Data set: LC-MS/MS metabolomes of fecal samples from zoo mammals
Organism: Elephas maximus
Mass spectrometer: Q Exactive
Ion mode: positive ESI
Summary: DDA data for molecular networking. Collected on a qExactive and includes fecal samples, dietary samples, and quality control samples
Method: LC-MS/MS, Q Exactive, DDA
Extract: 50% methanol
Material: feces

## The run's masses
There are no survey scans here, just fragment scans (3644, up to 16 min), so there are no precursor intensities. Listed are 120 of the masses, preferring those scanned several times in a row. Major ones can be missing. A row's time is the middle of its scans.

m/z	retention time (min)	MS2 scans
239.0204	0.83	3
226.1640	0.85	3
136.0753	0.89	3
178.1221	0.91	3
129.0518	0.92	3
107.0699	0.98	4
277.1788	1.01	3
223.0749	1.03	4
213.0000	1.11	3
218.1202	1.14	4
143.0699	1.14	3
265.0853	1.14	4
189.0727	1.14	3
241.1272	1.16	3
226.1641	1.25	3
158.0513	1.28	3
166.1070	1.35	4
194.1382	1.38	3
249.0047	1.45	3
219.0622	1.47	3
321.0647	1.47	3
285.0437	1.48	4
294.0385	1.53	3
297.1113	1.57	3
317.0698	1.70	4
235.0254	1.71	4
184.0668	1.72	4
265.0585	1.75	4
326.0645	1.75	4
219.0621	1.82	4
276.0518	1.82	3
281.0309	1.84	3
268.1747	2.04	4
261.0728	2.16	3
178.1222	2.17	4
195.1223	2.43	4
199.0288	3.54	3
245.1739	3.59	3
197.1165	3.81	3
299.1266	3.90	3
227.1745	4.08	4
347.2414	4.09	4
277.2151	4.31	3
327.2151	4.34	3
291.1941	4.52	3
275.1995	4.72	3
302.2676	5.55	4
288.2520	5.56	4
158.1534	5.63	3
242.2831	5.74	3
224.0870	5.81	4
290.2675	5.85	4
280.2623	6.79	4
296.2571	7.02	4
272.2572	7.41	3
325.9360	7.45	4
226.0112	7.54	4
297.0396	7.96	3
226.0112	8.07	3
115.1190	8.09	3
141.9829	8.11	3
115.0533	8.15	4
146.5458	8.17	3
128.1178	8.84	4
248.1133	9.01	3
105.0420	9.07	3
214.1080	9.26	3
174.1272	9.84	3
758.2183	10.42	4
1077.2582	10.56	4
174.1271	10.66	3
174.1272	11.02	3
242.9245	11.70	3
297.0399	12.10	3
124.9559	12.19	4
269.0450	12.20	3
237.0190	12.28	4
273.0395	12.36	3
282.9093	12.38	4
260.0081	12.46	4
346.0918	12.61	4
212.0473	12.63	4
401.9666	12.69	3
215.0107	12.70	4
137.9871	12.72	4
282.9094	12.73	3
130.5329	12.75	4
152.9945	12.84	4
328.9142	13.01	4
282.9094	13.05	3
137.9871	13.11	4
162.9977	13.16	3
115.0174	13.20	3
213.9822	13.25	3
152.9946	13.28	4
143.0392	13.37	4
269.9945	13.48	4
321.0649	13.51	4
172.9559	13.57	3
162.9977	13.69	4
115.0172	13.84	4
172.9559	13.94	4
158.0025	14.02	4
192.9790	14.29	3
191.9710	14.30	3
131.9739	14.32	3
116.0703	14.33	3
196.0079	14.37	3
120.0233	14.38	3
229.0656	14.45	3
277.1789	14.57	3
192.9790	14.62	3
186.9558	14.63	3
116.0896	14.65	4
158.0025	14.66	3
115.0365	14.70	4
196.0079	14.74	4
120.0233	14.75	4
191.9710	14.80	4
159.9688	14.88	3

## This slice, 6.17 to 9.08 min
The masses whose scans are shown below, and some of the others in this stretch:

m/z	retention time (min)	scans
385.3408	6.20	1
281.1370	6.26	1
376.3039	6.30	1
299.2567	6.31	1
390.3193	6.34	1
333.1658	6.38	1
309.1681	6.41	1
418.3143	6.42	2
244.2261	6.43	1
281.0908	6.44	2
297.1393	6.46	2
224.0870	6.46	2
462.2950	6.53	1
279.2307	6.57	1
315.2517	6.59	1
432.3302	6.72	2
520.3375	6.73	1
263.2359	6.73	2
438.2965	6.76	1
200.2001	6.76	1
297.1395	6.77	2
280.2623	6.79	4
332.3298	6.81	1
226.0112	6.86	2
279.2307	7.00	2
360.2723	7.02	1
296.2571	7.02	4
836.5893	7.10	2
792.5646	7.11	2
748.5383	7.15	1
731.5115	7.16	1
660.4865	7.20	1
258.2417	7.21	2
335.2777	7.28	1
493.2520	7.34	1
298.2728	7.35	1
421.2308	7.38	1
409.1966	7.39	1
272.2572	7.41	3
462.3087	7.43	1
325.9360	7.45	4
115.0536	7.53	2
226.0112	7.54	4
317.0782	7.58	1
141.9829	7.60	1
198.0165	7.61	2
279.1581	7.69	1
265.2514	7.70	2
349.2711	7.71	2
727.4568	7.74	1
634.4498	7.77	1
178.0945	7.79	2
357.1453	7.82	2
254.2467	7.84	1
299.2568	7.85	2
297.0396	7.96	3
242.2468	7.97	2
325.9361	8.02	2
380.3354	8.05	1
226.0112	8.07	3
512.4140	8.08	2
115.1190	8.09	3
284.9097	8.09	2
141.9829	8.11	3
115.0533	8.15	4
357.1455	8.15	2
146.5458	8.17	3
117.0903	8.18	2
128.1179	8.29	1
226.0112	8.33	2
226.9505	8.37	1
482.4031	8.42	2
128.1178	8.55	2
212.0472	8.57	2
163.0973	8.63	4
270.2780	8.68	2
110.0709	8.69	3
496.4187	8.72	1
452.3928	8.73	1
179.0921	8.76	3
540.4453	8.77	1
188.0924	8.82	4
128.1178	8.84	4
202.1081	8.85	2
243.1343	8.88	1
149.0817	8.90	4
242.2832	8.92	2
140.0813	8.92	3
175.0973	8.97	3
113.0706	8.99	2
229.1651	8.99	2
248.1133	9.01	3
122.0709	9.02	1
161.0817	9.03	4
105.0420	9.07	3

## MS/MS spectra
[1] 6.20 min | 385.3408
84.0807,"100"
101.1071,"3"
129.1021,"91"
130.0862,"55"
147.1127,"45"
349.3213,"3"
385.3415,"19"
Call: Neutral formula C22H44N2O3 ([M+H]+); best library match Lys-C16:0, SMILES C(CN)CCC(NC(=O)CCCCCCCCCCCCCCC)C(=O)O. Could also be CCCCCCCCCCCCCCCC(=O)NCCCCC(N)C(=O)O.
Fragment ions: 84.0807 = C5H10N+; 101.1071 = C5H13N2+; 129.1021 = C6H13N2O+; 130.0862 = C6H12NO2+; 147.1127 = C6H15N2O2+; 349.3213 = C22H41N2O+ (2 H2O lost); 385.3415 = precursor

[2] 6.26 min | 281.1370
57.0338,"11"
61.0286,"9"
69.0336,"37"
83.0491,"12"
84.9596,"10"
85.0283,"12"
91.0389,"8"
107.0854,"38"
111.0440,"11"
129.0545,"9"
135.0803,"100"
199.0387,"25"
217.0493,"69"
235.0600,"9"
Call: The ion is C15H21O5+.
Fragment ions: 57.0338 = C3H5O+; 61.0286 = C2H5O2+; 69.0336 = C4H5O+; 83.0491 = C5H7O+; 85.0283 = C4H5O2+; 91.0389 = C3H7O3+; 107.0854 = C8H11+; 111.0440 = C6H7O2+; 129.0545 = C6H9O3+; 135.0803 = C9H11O+

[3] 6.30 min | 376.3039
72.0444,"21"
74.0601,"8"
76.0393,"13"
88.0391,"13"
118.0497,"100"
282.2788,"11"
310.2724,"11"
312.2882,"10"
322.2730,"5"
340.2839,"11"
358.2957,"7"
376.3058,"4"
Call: Likely formula C20H41NO5 ([M+H]+, ion C20H42NO5+). Class: Carboxylic acids and derivatives.
Fragment ions: 72.0444 = C3H6NO+; 74.0601 = C3H8NO+; 76.0393 = C2H6NO2+; 88.0391 = C3H6NO2+; 118.0497 = C4H8NO3+; 282.2788 = C18H36NO+ (C2H6O4 lost); 322.2730 = C20H36NO2+ (3 H2O lost); 340.2839 = C20H38NO3+ (2 H2O lost); 358.2957 = C20H40NO4+ (H2O lost); 376.3058 = precursor
Ranked candidates for C20H41NO5 [M+H]+: CCCCCCCCCCCCCCC(O)C(O)C(CO)NCC(=O)O (in silico): 19%; none of these: 81%

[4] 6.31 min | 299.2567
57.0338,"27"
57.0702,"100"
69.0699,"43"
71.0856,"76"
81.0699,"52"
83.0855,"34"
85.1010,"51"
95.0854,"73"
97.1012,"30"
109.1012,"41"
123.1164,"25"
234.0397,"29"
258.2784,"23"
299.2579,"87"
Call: Likely the lipid MG 15:0 (C18H36O4, [M+H-H2O]+).
Fragment ions: 57.0338 = C3H5O+; 57.0702 = C4H9+; 69.0699 = C5H9+; 71.0856 = C5H11+; 81.0699 = C6H9+; 83.0855 = C6H11+; 85.1010 = C6H13+; 95.0854 = C7H11+; 97.1012 = C7H13+; 109.1012 = C8H13+; 123.1164 = C9H15+; 299.2579 = precursor

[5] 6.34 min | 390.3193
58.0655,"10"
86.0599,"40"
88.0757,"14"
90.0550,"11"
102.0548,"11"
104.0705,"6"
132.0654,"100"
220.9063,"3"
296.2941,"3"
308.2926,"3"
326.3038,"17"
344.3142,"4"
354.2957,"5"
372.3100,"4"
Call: Likely formula C21H43NO5 ([M+H]+, ion C21H44NO5+).
Fragment ions: 58.0655 = C3H8N+; 86.0599 = C4H8NO+; 88.0757 = C4H10NO+; 90.0550 = C3H8NO2+; 102.0548 = C4H8NO2+; 104.0705 = C4H10NO2+; 132.0654 = C5H10NO3+
Ranked candidates for C21H43NO5 [M+H]+: CCCCCCCCCCCCCCC(O)C(O)C(CO)NC(C)C(=O)O (in silico): 18%; none of these: 82%

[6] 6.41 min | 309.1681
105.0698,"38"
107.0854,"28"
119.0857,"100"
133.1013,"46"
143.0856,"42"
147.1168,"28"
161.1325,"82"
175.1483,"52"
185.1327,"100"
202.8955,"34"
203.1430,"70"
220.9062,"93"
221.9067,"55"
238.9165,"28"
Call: The ion is C17H25O5+.
Fragment ions: 105.0698 = C8H9+; 107.0854 = C8H11+; 119.0857 = C9H11+; 133.1013 = C10H13+; 143.0856 = C11H11+; 147.1168 = C11H15+; 161.1325 = C12H17+; 175.1483 = C13H19+; 185.1327 = C14H17+; 203.1430 = C14H19O+

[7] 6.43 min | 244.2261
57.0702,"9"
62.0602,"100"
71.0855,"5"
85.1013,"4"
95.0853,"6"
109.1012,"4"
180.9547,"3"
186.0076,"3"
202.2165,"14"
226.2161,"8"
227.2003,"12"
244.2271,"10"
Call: [M+H]+ of N-lauroylethanolamine (C14H29NO2); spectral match. OCCNC(=O)CCCCCCCCCCC In shorthand, NAE 12:0. The spectrum does not place double bonds or branches.
Fragment ions: 57.0702 = C4H9+; 62.0602 = C2H8NO+; 71.0855 = C5H11+; 95.0853 = C7H11+; 109.1012 = C8H13+; 226.2161 = C14H28NO+ (H2O lost); 227.2003 = C14H27O2+ (NH3 lost); 244.2271 = precursor

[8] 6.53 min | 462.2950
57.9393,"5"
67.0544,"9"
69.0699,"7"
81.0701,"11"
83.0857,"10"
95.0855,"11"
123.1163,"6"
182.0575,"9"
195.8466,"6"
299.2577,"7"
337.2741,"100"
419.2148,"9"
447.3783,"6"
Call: The ion is C23H45NO6P+.
Fragment ions: 67.0544 = C5H7+; 69.0699 = C5H9+; 81.0701 = C6H9+; 83.0857 = C6H11+; 95.0855 = C7H11+; 123.1163 = C9H15+; 182.0575 = C5H13NO4P+; 299.2577 = C18H35O3+; 337.2741 = C21H37O3+

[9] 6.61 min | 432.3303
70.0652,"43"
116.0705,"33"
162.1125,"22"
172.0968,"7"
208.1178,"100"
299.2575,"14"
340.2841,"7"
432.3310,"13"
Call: Ion formula probably C23H46NO6+.
Fragment ions: 70.0652 = C4H8N+; 116.0705 = C5H10NO2+; 162.1125 = C7H16NO3+; 172.0968 = C8H14NO3+; 208.1178 = C8H18NO5+; 299.2575 = C18H35O3+; 340.2841 = C20H38NO3+ (C3H8O3 lost); 432.3310 = precursor

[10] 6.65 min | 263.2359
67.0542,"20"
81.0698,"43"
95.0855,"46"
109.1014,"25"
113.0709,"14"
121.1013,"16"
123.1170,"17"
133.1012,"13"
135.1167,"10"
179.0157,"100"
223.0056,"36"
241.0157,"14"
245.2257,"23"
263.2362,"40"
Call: The ion is C18H31O+.
Fragment ions: 67.0542 = C5H7+; 81.0698 = C6H9+; 95.0855 = C7H11+; 109.1014 = C8H13+; 121.1013 = C9H13+; 123.1170 = C9H15+; 133.1012 = C10H13+; 135.1167 = C10H15+; 245.2257 = C18H29+ (H2O lost); 263.2362 = precursor

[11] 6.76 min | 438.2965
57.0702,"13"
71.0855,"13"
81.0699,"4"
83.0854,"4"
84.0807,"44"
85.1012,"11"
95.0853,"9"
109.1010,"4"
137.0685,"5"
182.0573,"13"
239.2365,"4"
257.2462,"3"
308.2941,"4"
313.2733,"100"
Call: Likely formula C21H44NO6P ([M+H]+, ion C21H45NO6P+).
Fragment ions: 57.0702 = C4H9+; 71.0855 = C5H11+; 83.0854 = C6H11+; 84.0807 = C5H10N+; 85.1012 = C6H13+; 95.0853 = C7H11+; 109.1010 = C8H13+; 182.0573 = C5H13NO4P+; 239.2365 = C16H31O+; 308.2941 = C20H38NO+; 313.2733 = C19H37O3+

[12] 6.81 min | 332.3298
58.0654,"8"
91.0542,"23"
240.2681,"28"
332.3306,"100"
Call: The ion is C23H42N+.
Fragment ions: 58.0654 = C3H8N+; 91.0542 = C7H7+; 240.2681 = C16H34N+ (C7H8 lost); 332.3306 = precursor

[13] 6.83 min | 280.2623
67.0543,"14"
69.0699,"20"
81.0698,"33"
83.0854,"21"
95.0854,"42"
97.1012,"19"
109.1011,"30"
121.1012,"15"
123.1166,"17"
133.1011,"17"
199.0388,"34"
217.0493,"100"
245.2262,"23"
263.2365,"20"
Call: The ion is C18H34NO+. Another ion of the same compound would help confirm this.
Fragment ions: 67.0543 = C5H7+; 69.0699 = C5H9+; 81.0698 = C6H9+; 83.0854 = C6H11+; 95.0854 = C7H11+; 97.1012 = C7H13+; 109.1011 = C8H13+; 121.1012 = C9H13+; 123.1166 = C9H15+; 133.1011 = C10H13+; 245.2262 = C18H29+ (H2O + NH3 lost); 263.2365 = C18H31O+ (NH3 lost)

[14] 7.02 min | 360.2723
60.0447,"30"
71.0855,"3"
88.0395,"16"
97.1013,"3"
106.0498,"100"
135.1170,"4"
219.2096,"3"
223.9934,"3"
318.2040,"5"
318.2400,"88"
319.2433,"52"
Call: Ion formula probably C19H38NO5+.
Fragment ions: 60.0447 = C2H6NO+; 88.0395 = C3H6NO2+; 106.0498 = C3H8NO3+; 135.1170 = C10H15+

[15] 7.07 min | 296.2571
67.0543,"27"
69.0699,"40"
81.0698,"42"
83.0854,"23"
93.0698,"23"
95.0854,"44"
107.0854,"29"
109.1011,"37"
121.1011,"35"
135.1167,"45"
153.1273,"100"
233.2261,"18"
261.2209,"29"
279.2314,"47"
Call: The ion is C18H34NO2+.
Fragment ions: 67.0543 = C5H7+; 69.0699 = C5H9+; 81.0698 = C6H9+; 83.0854 = C6H11+; 93.0698 = C7H9+; 95.0854 = C7H11+; 107.0854 = C8H11+; 109.1011 = C8H13+; 121.1011 = C9H13+; 135.1167 = C10H15+; 153.1273 = C10H17O+; 233.2261 = C17H29+ (CH5NO2 lost); 261.2209 = C18H29O+ (H2O + NH3 lost); 279.2314 = C18H31O2+ (NH3 lost)

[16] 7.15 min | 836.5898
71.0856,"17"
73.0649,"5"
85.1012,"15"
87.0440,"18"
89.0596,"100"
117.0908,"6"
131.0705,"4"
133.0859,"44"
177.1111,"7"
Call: Likely formula C40H82O16 ([M+NH4]+, ion C40H86NO16+).
Fragment ions: 71.0856 = C5H11+; 73.0649 = C4H9O+; 85.1012 = C6H13+; 87.0440 = C4H7O2+; 89.0596 = C4H9O2+; 117.0908 = C6H13O2+; 133.0859 = C6H13O3+; 177.1111 = C8H17O4+
Ranked candidates for C40H82O16 [M+NH4]+: CCCCCCCCCCOCCOCCOCCOCCOCCOCCOCCOCCOCCOCCOCCOCCOCCOCCOCCO: 48%; none of these: 52%

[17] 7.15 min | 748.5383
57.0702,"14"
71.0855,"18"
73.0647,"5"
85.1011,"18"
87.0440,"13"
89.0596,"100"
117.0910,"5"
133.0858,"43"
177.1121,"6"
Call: [M+NH4]+ of C36H74O14; a weak lead is CCCCCCCCCCOCCOCCOCCOCCOCCOCCOCCOCCOCCOCCOCCOCCOCCO or something close to it.
Fragment ions: 57.0702 = C4H9+; 71.0855 = C5H11+; 73.0647 = C4H9O+; 85.1011 = C6H13+; 87.0440 = C4H7O2+; 89.0596 = C4H9O2+; 117.0910 = C6H13O2+; 133.0858 = C6H13O3+; 177.1121 = C8H17O4+

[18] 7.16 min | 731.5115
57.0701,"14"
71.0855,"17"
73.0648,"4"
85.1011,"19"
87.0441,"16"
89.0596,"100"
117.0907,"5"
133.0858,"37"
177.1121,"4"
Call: Elutes with scan 17, and the two masses fit one molecule, C36H74O14, as [M+NH4]+ there and [M+H]+ here. So this ion is probably C36H75O14+.
Fragment ions: 57.0701 = C4H9+; 71.0855 = C5H11+; 73.0648 = C4H9O+; 85.1011 = C6H13+; 87.0441 = C4H7O2+; 89.0596 = C4H9O2+; 117.0907 = C6H13O2+; 133.0858 = C6H13O3+

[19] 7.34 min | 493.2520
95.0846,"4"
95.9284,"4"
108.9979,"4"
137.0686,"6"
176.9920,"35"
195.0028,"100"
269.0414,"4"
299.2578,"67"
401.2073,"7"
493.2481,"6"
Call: Lipid LPG 15:0 (C21H43O9P, [M+Na]+); chains and positions are not fixed.
Fragment ions: 176.9920 = C3H7NaO5P+; 195.0028 = C3H9NaO6P+; 299.2578 = C18H35O3+; 401.2073 = C18H35NaO6P+ (C3H8O3 lost); 493.2481 = precursor

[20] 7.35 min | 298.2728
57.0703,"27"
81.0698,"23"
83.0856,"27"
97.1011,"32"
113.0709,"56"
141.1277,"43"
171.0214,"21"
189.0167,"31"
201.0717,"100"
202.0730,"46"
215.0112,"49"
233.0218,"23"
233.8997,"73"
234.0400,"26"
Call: Likely formula C18H32O2 ([M+NH4]+, ion C18H36NO2+). Much of the strong signal is not assigned to this ion.

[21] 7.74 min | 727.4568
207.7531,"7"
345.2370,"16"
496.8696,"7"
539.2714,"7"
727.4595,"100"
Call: The ion is C37H68NaO12+. Another ion of the same compound would help confirm this.

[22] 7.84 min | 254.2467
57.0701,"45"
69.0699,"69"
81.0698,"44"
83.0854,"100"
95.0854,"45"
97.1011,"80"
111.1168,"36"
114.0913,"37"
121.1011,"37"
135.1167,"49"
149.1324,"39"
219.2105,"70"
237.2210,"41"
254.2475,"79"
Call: Likely formula C16H31NO ([M+H]+, ion C16H32NO+).
Fragment ions: 57.0701 = C4H9+; 69.0699 = C5H9+; 81.0698 = C6H9+; 83.0854 = C6H11+; 95.0854 = C7H11+; 97.1011 = C7H13+; 111.1168 = C8H15+; 114.0913 = C6H12NO+; 121.1011 = C9H13+; 135.1167 = C10H15+; 219.2105 = C16H27+ (H2O + NH3 lost); 237.2210 = C16H29O+ (NH3 lost); 254.2475 = precursor

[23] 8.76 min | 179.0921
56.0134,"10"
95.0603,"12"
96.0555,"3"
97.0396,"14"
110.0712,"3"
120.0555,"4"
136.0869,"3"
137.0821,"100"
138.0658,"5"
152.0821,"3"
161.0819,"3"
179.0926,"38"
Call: Ion formula probably C8H11N4O+.
Fragment ions: 56.0134 = C2H2NO+; 95.0603 = C5H7N2+ (C3H4N2O lost); 97.0396 = C4H5N2O+ (C4H6N2 lost); 120.0555 = C6H6N3+ (C2H5NO lost); 137.0821 = C6H9N4+ (C2H2O lost); 138.0658 = C6H8N3O+ (C2H3N lost); 179.0926 = precursor

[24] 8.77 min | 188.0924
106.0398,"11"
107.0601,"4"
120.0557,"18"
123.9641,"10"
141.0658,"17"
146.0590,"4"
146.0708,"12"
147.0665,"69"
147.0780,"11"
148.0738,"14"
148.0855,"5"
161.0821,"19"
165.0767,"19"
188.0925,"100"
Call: The ion is C9H10N5+.
Fragment ions: 106.0398 = C5H4N3+ (C4H6N2 lost); 107.0601 = C6H7N2+ (C3H3N3 lost); 120.0557 = C6H6N3+ (C3H4N2 lost); 146.0708 = C8H8N3+ (CH2N2 lost); 147.0665 = C7H7N4+ (C2H3N lost); 148.0738 = C7H8N4+•; 161.0821 = C8H9N4+ (HCN lost); 188.0925 = precursor

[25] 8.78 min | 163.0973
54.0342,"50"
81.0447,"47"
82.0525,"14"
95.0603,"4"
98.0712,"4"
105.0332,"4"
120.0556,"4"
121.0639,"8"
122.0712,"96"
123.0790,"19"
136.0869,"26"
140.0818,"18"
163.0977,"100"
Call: The ion is C8H11N4+.
Fragment ions: 54.0342 = C3H4N+; 81.0447 = C4H5N2+ (C4H6N2 lost); 95.0603 = C5H7N2+ (C3H4N2 lost); 98.0712 = C4H8N3+ (C4H3N lost); 120.0556 = C6H6N3+ (C2H5N lost); 122.0712 = C6H8N3+ (C2H3N lost); 123.0790 = C6H9N3+•; 136.0869 = C7H10N3+ (HCN lost); 163.0977 = precursor

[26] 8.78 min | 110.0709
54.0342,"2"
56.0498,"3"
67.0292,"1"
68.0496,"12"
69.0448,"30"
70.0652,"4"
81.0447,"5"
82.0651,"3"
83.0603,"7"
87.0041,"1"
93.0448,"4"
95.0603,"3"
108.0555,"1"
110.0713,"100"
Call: The ion is C5H8N3+.
Fragment ions: 54.0342 = C3H4N+ (C2H4N2 lost); 56.0498 = C3H6N+ (C2H2N2 lost); 67.0292 = C3H3N2+ (C2H5N lost); 68.0496 = C4H6N+ (CH2N2 lost); 69.0448 = C3H5N2+ (C2H3N lost); 70.0652 = C4H8N+ (CN2 lost); 81.0447 = C4H5N2+ (CH3N lost); 83.0603 = C4H7N2+ (HCN lost); 93.0448 = C5H5N2+ (NH3 lost); 110.0713 = precursor

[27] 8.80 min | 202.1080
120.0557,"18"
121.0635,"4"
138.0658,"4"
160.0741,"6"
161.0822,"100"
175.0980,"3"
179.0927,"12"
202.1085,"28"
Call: The ion is C10H12N5+.
Fragment ions: 120.0557 = C6H6N3+ (C4H6N2 lost); 161.0822 = C8H9N4+ (C2H3N lost); 202.1085 = precursor

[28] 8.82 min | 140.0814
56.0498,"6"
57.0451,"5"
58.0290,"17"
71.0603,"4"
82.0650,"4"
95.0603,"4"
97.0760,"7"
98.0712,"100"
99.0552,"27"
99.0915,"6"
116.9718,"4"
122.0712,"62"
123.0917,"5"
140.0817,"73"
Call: The ion is C6H10N3O+.
Fragment ions: 56.0498 = C3H6N+ (C3H4N2O lost); 57.0451 = C2H5N2+ (C4H5NO lost); 58.0290 = C2H4NO+ (C4H6N2 lost); 71.0603 = C3H7N2+ (C3H3NO lost); 82.0650 = C5H8N+ (CH2N2O lost); 95.0603 = C5H7N2+ (CH3NO lost); 97.0760 = C5H9N2+ (HNCO lost); 98.0712 = C4H8N3+ (C2H2O lost); 99.0552 = C4H7N2O+ (C2H3N lost); 122.0712 = C6H8N3+ (H2O lost); 140.0817 = precursor

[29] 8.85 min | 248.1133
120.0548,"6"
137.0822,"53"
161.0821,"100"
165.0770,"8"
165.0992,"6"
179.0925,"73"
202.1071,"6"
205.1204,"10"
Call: Ion formula probably C11H14N5O2+.
Fragment ions: 120.0548 = C6H6N3+; 137.0822 = C6H9N4+; 161.0821 = C8H9N4+ (C3H5NO2 lost); 165.0770 = C7H9N4O+ (C4H5NO lost); 179.0925 = C8H11N4O+ (C3H3NO lost)

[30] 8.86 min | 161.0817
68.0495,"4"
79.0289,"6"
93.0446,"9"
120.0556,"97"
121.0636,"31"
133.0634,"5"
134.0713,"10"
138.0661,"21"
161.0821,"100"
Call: The ion is C8H9N4+.
Fragment ions: 79.0289 = C4H3N2+ (C4H6N2 lost); 93.0446 = C5H5N2+ (C3H4N2 lost); 120.0556 = C6H6N3+ (C2H3N lost); 121.0636 = C6H7N3+•; 134.0713 = C7H8N3+ (HCN lost); 161.0821 = precursor

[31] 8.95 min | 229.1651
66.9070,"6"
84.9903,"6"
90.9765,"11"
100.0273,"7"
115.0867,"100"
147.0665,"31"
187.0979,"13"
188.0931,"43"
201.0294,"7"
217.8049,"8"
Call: The ion is C10H21N4O2+.
Fragment ions: 115.0867 = C5H11N2O+

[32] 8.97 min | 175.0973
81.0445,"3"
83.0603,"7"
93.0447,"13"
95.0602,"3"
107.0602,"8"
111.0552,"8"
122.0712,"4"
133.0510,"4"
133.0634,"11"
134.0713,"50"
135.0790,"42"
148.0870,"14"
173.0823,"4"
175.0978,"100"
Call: The ion is C9H11N4+.
Fragment ions: 81.0445 = C4H5N2+ (C5H6N2 lost); 83.0603 = C4H7N2+ (C5H4N2 lost); 93.0447 = C5H5N2+ (C4H6N2 lost); 95.0602 = C5H7N2+ (C4H4N2 lost); 107.0602 = C6H7N2+ (C3H4N2 lost); 122.0712 = C6H8N3+ (C3H3N lost); 133.0510 = C6H5N4+ (C3H6 lost); 133.0634 = C7H7N3+•; 134.0713 = C7H8N3+ (C2H3N lost); 135.0790 = C7H9N3+•; 148.0870 = C8H10N3+ (HCN lost); 175.0978 = precursor

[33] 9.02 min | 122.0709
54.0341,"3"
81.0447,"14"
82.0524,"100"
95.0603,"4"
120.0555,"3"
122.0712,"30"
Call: The ion is C6H8N3+.
Fragment ions: 81.0447 = C4H5N2+ (C2H3N lost); 122.0712 = precursor

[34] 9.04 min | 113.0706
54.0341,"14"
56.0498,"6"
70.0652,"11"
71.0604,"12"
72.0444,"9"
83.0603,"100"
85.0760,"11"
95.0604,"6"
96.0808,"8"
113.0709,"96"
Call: The ion is C5H9N2O+.
Fragment ions: 54.0341 = C3H4N+ (C2H5NO lost); 56.0498 = C3H6N+ (C2H3NO lost); 70.0652 = C4H8N+ (HNCO lost); 71.0604 = C3H7N2+ (C2H2O lost); 72.0444 = C3H6NO+ (C2H3N lost); 83.0603 = C4H7N2+ (CH2O lost); 85.0760 = C4H9N2+ (CO lost); 95.0604 = C5H7N2+ (H2O lost); 113.0709 = precursor

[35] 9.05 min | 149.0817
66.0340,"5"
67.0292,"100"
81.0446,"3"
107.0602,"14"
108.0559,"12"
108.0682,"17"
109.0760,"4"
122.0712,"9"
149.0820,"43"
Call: The ion is C7H9N4+.
Fragment ions: 66.0340 = C4H4N+ (C3H5N3 lost); 67.0292 = C3H3N2+ (C4H6N2 lost); 107.0602 = C6H7N2+ (CH2N2 lost); 108.0559 = C5H6N3+ (C2H3N lost); 108.0682 = C6H8N2+•; 109.0760 = C6H9N2+ (CN2 lost); 122.0712 = C6H8N3+ (HCN lost); 149.0820 = precursor

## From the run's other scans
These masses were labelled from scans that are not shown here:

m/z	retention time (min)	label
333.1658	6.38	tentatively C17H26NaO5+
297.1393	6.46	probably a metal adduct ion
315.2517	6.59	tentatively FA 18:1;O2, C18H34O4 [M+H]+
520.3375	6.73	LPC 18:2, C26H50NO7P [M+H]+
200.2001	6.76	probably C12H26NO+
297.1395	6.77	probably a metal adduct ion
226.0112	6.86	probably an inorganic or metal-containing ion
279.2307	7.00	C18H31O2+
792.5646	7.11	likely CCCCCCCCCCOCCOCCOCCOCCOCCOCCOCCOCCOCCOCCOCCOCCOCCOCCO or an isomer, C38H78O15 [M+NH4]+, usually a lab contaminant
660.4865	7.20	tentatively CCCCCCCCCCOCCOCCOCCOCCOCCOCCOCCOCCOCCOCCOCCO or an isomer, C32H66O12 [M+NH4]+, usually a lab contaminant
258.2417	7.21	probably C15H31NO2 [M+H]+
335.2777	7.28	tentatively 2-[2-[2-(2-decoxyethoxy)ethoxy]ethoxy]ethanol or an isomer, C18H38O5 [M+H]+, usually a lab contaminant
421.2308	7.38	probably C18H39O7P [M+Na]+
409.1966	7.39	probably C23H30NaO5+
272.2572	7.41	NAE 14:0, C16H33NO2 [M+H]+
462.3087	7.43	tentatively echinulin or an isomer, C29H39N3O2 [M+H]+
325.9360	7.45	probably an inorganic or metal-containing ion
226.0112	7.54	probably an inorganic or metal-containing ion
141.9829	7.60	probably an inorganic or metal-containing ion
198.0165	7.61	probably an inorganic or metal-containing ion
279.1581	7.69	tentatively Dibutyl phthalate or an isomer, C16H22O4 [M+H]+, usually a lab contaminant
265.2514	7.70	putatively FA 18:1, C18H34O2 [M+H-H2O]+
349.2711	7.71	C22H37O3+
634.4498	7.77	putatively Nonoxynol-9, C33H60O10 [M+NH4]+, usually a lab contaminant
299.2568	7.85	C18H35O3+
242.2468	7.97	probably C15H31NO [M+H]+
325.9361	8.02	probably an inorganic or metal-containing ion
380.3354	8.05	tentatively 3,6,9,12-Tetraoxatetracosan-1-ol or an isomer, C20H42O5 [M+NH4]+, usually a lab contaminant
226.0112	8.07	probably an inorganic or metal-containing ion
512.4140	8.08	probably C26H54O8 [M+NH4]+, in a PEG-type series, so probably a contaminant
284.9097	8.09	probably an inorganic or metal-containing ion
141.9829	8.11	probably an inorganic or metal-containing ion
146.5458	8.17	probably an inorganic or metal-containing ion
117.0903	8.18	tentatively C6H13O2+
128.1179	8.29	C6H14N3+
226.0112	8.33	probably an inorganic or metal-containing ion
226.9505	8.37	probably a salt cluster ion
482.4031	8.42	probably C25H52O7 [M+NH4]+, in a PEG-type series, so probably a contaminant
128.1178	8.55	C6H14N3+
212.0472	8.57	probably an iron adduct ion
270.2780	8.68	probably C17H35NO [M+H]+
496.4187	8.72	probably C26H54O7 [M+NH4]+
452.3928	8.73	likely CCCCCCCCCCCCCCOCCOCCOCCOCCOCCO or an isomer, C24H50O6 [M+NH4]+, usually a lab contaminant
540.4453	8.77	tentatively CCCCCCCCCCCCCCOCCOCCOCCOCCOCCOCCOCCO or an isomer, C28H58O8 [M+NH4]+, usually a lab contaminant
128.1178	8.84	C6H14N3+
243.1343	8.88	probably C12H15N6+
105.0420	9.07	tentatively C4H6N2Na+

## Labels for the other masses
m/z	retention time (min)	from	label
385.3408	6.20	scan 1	putatively Lys-C16:0 or an isomer, C22H44N2O3 [M+H]+
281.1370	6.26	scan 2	C15H21O5+
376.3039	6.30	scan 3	probably C20H41NO5 [M+H]+
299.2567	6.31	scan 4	likely MG 15:0, C18H36O4 [M+H-H2O]+
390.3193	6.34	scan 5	probably C21H43NO5 [M+H]+
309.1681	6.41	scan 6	C17H25O5+
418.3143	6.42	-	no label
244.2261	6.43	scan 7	putatively N-lauroylethanolamine or an isomer, C14H29NO2 [M+H]+
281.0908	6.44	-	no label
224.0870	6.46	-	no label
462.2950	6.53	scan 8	C23H45NO6P+
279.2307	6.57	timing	probably [M+H-2H2O]+ of the molecule that gives 315.2517 (tentatively FA 18:1;O2)
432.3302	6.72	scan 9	tentatively C23H46NO6+
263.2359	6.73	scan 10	C18H31O+
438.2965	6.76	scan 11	probably C21H44NO6P [M+H]+
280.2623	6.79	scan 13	probably C18H34NO+
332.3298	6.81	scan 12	C23H42N+
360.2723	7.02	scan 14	tentatively C19H38NO5+
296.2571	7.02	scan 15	C18H34NO2+
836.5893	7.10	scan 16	probably C40H82O16 [M+NH4]+, in a PEG-type series, so probably a contaminant
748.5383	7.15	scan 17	tentatively CCCCCCCCCCOCCOCCOCCOCCOCCOCCOCCOCCOCCOCCOCCOCCOCCO or an isomer, C36H74O14 [M+NH4]+, usually a lab contaminant
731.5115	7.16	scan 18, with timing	probably [M+H]+ of the molecule that gives 748.5383 (C36H74O14), usually a lab contaminant
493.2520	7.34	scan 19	LPG 15:0, C21H43O9P [M+Na]+
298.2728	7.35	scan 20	probably C18H32O2 [M+NH4]+ (the spectrum may be mixed)
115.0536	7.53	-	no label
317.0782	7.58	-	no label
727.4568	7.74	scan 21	probably C37H68NaO12+
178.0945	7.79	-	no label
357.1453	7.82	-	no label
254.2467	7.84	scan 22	probably C16H31NO [M+H]+
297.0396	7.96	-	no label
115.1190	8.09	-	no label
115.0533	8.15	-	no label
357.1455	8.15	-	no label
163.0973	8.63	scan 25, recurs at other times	C8H11N4+ (perhaps background, or a peak's tail)
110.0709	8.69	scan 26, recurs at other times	C5H8N3+ (perhaps background, or a peak's tail)
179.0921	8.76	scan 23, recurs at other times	tentatively C8H11N4O+ (perhaps background, or a peak's tail)
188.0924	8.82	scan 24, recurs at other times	C9H10N5+ (perhaps background, or a peak's tail)
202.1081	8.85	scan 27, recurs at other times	C10H12N5+ (perhaps background, or a peak's tail)
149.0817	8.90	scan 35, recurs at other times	C7H9N4+ (perhaps background, or a peak's tail)
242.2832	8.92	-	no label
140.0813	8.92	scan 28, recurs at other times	C6H10N3O+ (perhaps background, or a peak's tail)
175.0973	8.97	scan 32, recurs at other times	C9H11N4+ (perhaps background, or a peak's tail)
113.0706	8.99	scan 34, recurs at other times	C5H9N2O+ (perhaps background, or a peak's tail)
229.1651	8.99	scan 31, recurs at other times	C10H21N4O2+ (perhaps background, or a peak's tail)
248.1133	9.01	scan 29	tentatively C11H14N5O2+
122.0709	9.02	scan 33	C6H8N3+
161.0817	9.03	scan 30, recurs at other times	C8H9N4+ (perhaps background, or a peak's tail)

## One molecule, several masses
- At 6.59 min, 2 masses probably come from one molecule, tentatively FA 18:1;O2 (C18H34O4): 315.2517 [M+H]+ and 279.2307 [M+H-2H2O]+.
- At 7.15 min, 2 masses probably come from one molecule, tentatively CCCCCCCCCCOCCOCCOCCOCCOCCOCCOCCOCCOCCOCCOCCOCCOCCO or an isomer (C36H74O14), usually a lab contaminant: 748.5383 [M+NH4]+ and 731.5115 [M+H]+.